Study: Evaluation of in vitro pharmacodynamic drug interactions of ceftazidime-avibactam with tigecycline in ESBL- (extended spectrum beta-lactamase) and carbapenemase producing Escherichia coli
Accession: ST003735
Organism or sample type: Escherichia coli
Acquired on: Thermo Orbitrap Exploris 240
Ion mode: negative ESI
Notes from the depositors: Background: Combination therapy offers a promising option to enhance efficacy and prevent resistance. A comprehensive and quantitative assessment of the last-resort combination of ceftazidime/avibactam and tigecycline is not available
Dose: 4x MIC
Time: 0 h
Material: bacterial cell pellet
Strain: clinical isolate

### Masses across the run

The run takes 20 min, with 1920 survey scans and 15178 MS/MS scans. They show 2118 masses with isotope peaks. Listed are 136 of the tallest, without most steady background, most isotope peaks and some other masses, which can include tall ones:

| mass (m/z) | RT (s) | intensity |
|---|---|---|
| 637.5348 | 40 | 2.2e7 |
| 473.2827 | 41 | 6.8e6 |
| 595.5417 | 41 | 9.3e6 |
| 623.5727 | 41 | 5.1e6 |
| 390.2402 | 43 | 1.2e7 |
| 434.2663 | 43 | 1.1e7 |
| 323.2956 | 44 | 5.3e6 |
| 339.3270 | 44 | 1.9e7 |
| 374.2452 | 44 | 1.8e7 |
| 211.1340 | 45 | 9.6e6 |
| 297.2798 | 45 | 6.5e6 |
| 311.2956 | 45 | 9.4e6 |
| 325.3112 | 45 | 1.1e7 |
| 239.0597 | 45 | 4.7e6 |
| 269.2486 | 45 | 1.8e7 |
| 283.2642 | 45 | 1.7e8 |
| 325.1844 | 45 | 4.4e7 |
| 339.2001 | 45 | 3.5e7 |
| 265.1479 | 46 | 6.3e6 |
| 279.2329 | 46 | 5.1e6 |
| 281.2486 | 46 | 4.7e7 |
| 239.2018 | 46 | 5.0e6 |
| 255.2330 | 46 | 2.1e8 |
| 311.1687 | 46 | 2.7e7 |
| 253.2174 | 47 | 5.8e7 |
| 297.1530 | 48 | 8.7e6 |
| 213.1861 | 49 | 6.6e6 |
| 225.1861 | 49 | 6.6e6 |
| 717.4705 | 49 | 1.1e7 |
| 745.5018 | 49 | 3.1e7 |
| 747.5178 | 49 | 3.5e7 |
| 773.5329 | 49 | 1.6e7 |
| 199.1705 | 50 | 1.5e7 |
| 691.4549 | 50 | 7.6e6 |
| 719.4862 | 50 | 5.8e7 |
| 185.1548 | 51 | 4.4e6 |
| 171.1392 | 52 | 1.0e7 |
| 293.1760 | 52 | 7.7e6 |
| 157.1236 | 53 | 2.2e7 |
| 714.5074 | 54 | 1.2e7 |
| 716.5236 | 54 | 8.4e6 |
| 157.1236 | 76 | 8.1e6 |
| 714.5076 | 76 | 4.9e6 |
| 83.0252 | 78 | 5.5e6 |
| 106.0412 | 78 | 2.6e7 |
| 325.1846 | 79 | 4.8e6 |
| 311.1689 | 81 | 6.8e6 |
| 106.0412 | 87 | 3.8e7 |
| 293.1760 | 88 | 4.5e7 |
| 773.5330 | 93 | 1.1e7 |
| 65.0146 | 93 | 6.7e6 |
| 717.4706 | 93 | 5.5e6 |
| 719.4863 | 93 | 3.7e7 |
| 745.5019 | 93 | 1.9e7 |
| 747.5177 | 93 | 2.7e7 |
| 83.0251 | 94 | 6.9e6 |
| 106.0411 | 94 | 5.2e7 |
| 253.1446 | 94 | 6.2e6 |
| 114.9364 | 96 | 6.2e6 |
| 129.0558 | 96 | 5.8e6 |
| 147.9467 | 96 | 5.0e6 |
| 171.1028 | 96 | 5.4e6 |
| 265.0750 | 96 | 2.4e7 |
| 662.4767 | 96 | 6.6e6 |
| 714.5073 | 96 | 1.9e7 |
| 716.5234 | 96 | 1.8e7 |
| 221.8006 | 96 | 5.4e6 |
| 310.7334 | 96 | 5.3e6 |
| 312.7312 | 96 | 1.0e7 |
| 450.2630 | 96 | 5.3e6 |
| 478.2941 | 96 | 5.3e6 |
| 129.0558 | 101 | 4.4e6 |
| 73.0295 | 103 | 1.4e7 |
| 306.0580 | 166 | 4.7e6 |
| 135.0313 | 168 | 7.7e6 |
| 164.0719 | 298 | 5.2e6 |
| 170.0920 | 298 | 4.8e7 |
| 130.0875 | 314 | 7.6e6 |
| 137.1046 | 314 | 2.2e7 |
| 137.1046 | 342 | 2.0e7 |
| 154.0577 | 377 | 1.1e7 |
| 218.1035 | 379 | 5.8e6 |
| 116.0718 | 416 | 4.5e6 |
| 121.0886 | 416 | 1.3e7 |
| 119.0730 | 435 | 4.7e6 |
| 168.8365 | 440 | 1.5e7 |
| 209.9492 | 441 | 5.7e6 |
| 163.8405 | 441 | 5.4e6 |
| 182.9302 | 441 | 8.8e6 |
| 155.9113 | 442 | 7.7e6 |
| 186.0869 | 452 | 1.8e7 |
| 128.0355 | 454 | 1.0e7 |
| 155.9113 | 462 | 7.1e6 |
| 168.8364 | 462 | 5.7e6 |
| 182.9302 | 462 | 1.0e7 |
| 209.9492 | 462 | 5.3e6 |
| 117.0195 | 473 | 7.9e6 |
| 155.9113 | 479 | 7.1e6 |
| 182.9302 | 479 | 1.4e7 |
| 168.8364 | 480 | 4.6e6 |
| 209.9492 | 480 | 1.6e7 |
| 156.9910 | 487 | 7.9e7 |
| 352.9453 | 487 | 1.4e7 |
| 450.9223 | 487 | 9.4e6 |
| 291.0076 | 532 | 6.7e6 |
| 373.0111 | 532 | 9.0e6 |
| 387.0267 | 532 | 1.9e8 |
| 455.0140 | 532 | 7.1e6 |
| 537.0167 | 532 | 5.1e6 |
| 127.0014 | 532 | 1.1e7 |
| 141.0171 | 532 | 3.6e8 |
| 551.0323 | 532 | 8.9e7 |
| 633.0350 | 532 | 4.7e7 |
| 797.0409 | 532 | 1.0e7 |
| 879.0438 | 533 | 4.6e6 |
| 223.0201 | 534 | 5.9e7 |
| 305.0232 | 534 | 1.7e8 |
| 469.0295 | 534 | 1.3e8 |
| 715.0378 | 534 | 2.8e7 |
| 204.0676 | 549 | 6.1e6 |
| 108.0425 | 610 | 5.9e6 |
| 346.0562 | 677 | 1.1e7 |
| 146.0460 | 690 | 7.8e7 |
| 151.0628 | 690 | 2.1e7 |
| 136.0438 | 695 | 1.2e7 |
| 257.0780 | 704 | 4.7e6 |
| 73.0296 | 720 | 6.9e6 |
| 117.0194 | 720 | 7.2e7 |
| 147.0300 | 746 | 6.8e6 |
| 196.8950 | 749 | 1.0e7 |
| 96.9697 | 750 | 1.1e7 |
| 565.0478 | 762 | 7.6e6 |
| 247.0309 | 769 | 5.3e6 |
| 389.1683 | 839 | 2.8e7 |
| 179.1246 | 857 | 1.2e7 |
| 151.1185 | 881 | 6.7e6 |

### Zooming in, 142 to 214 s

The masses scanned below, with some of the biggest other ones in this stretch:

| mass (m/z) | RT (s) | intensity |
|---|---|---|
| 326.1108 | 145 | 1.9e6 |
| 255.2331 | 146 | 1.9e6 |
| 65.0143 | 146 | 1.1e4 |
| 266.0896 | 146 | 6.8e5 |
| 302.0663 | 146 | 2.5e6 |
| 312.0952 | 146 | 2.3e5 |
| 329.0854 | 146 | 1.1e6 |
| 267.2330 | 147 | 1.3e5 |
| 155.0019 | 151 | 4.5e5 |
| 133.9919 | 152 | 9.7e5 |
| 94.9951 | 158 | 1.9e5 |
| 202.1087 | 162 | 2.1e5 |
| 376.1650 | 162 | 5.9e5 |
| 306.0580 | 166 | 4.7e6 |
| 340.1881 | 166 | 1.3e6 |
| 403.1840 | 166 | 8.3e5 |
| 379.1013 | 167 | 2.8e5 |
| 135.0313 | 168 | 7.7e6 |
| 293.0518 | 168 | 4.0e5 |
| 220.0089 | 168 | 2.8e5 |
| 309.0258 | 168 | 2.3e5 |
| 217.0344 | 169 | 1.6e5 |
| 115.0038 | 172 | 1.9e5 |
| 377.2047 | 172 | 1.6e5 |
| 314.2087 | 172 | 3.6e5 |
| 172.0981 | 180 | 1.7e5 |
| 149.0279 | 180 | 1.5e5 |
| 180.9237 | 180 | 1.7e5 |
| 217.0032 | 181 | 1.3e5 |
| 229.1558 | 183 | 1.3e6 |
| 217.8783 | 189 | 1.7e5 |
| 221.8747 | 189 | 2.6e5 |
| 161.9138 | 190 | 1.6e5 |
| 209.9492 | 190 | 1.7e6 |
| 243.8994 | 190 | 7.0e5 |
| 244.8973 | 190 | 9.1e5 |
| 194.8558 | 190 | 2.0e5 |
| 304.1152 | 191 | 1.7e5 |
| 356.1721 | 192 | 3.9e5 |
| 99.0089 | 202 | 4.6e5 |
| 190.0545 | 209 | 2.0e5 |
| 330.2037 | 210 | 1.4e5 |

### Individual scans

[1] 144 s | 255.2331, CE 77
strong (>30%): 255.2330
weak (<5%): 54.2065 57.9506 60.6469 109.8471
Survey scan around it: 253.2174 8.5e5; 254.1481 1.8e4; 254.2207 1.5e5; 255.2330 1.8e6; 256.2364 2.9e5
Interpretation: Composition C16H31O2-; not identified further. A better scan would help confirm this.

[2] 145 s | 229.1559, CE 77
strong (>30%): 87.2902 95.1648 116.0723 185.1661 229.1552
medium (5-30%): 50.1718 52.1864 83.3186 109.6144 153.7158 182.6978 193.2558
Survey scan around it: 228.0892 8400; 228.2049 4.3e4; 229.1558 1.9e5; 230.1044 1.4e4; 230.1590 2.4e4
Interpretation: Likely formula C11H22N2O3 ([M-H]-, ion C11H21N2O3-). Much of the strong signal is not assigned to this ion.

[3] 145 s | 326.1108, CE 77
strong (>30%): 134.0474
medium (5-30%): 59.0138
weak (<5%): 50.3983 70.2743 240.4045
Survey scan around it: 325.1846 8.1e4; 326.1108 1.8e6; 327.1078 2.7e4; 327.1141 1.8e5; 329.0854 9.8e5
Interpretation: Likely Adenosine, Nc1ncnc2c1ncn2C1OC(CO)C(O)C1O (C10H13N5O4, [M+CH3COO]-). Confidence 0.72.
Annotated peaks:
m/z 59.0138 C2H3O2-
m/z 134.0474 C5H4N5- deprotonated adenine
Ranked candidates for C10H13N5O4 [M+CH3COO]-:
Adenosine, Nc1ncnc2c1ncn2C1OC(CO)C(O)C1O (0.72)
other (0.28)

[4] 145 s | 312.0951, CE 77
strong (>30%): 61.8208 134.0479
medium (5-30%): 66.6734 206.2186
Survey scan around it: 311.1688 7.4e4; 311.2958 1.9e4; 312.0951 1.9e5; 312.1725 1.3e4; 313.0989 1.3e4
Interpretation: Comes out with scan 3, and together they fit one molecule, C10H13N5O4, as [M+CH3COO]- there and [M+HCOO]- here. That would make the ion C11H14N5O6-.
Annotated peaks:
m/z 134.0479 C5H4N5-

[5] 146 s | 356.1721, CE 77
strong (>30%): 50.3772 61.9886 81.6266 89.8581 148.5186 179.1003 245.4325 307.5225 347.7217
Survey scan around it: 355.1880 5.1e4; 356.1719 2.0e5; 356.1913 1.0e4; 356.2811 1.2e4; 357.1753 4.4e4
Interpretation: Tentative composition C17H26NO7-. A better scan would help confirm this. Much of the strong signal is not assigned to this ion.

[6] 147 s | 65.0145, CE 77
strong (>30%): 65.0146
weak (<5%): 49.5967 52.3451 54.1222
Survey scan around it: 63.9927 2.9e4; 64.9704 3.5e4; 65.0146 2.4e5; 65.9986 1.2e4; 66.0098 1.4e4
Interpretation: Composition C3HN2-; not identified further. A better scan would help confirm this.

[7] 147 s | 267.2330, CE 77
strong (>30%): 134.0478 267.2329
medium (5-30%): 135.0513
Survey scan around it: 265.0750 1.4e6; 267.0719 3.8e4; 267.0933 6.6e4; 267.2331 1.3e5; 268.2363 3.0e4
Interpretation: Composition C17H31O2-; not identified further. A better scan would help confirm this. The spectrum may be mixed.

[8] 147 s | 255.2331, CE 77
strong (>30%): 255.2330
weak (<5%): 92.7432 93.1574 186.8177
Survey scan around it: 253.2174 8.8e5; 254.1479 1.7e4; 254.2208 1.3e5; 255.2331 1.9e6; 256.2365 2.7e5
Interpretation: Composition C16H31O2-; not identified further. A better scan would help confirm this.

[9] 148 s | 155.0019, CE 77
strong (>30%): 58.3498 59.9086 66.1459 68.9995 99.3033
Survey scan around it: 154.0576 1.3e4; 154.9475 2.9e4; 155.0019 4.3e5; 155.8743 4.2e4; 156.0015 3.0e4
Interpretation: Tentative composition C3H7O5S-. A better scan would help confirm this. Much of the strong signal is not assigned to this ion.

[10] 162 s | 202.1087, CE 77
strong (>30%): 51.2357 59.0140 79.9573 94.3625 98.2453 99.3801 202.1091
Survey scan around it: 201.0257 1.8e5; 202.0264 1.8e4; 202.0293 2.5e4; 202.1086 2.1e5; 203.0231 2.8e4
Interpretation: Tentative composition C9H16NO4-. A better scan would help confirm this. Much of the strong signal is not assigned to this ion.

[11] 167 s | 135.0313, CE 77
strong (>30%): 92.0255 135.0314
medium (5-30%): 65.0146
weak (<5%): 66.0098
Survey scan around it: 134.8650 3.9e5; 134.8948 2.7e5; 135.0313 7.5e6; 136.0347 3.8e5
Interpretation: Composition C5H3N4O-; not identified further. Confidence 1.00. Class: Imidazopyrimidines.
Annotated peaks:
m/z 65.0146 C3HN2- (C2H2N2O lost)
m/z 92.0255 C4H2N3- (HNCO lost)
m/z 135.0314 C5H3N4O- precursor

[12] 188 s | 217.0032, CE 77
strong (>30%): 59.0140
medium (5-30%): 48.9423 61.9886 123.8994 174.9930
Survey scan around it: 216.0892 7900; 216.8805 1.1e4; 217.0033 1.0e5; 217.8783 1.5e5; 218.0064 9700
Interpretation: Neutral losses: C2H2O to 174.9930. Tentative formulas, best first: C4H11O6P2-, score 0.08.

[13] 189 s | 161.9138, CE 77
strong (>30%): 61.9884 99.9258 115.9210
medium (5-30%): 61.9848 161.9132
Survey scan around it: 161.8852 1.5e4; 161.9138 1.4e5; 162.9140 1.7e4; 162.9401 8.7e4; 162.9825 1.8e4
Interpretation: Likely inorganic or metal-containing ion. Confidence 0.65.

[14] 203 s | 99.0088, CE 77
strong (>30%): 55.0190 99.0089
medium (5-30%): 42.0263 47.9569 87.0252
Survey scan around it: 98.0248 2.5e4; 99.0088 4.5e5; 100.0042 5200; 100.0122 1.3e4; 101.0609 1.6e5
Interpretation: Likely formula C4H4O3 ([M-H]-, ion C4H3O3-). Confidence 0.94.
Annotated peaks:
m/z 55.0190 C3H3O- (CO2 lost)
m/z 99.0089 C4H3O3- precursor
Ranked candidates for C4H4O3 [M-H]-:
Succinic anhydride, O=C1CCC(=O)O1 (0.34)
other (0.66)

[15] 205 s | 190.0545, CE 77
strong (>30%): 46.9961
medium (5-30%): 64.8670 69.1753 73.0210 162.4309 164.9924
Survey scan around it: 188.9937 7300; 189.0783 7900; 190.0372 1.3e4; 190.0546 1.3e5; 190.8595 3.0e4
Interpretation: Composition C7H12NO3S-; not identified further. Much of the strong signal is not assigned to this ion.

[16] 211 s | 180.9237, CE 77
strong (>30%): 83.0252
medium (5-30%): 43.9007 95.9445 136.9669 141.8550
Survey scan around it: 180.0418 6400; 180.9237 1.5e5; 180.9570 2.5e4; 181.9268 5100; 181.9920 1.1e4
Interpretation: Likely inorganic or metal-containing ion. Confidence 0.65.

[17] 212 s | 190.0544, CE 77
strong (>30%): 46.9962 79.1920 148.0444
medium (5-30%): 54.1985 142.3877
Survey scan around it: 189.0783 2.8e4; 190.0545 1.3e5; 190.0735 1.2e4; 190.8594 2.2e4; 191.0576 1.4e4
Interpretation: Likely formula C7H13NO3S ([M-H]-, ion C7H12NO3S-). Confidence 0.78.
Annotated peaks:
m/z 46.9962 CH3S-
m/z 148.0444 C5H10NO2S- (C2H2O lost)
Ranked candidates for C7H13NO3S [M-H]-:
N-Acetyl-dl-penicillamine, CC(=O)NC(C(=O)O)C(C)(C)S (0.21)
N-acetyl-dl-methionine, CSCCC(NC(C)=O)C(=O)O (0.15)
other (0.64)

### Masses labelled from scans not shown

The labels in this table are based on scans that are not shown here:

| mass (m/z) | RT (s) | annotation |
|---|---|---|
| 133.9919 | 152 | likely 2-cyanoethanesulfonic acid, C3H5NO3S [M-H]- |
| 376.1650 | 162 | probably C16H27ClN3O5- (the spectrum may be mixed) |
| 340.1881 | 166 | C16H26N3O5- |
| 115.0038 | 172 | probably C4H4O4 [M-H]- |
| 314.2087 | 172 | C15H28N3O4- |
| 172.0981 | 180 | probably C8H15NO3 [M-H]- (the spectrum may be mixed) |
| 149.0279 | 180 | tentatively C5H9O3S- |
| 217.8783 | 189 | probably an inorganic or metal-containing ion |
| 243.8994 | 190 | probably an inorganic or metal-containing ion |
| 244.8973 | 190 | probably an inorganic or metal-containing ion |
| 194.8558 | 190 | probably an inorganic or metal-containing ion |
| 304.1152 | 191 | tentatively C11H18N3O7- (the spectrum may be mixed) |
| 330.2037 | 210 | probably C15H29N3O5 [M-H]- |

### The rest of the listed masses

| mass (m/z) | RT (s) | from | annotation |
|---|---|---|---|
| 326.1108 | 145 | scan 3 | likely Adenosine, C10H13N5O4 [M+CH3COO]- |
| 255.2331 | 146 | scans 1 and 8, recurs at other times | probably C16H31O2- (perhaps background, or a peak's tail) |
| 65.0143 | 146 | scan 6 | probably C3HN2- |
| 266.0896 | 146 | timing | probably [M-H]- of the molecule that gives 326.1108 (likely Adenosine) |
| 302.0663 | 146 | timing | probably [M+Cl]- of the molecule that gives 326.1108 (likely Adenosine) |
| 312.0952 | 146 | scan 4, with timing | probably [M+HCOO]- of the molecule that gives 326.1108 (likely Adenosine) |
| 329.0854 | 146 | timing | probably [M+NO3]- of the molecule that gives 326.1108 (likely Adenosine) |
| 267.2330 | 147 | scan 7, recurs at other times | probably C17H31O2- (the spectrum may be mixed) (perhaps background, or a peak's tail) |
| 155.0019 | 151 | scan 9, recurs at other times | tentatively C3H7O5S- (the spectrum may be mixed) (perhaps background, or a peak's tail) |
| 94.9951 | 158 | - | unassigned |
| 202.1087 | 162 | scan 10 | tentatively C9H16NO4- (the spectrum may be mixed) |
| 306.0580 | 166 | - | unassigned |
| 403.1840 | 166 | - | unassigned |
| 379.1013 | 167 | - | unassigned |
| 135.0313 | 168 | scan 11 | C5H3N4O-, which with 217.0344 and 293.0518 fits [M-H]- of C5H4N4O |
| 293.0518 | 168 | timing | probably [2M+Na-2H]- of the molecule that gives 135.0313 (C5H4N4O) |
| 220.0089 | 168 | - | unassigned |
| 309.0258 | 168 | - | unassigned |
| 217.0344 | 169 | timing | probably [M-H+CH3COONa]- of the molecule that gives 135.0313 (C5H4N4O) |
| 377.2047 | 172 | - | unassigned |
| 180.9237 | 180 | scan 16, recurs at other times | probably an inorganic or metal-containing ion (perhaps background, or a peak's tail) |
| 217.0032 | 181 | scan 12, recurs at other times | unassigned (perhaps background, or a peak's tail) |
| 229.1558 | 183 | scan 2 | probably C11H22N2O3 [M-H]- (the spectrum may be mixed) |
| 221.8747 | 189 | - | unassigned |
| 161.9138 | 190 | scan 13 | probably an inorganic or metal-containing ion |
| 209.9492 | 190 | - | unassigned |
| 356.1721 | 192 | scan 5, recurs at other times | tentatively C17H26NO7- (the spectrum may be mixed) (perhaps background, or a peak's tail) |
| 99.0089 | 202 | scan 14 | probably C4H4O3 [M-H]- |
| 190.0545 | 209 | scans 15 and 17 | probably C7H13NO3S [M-H]- |

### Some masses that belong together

- At 145 s, 5 masses probably come from one molecule, likely Adenosine (C10H13N5O4): 326.1108 [M+CH3COO]-, 266.0896 [M-H]-, 312.0952 [M+HCOO]-, 302.0663 [M+Cl]- and 329.0854 [M+NO3]-.
- At 168 s, 3 masses probably come from one molecule, C5H4N4O: 135.0313 [M-H]-, 217.0344 [M-H+CH3COONa]- and 293.0518 [2M+Na-2H]-.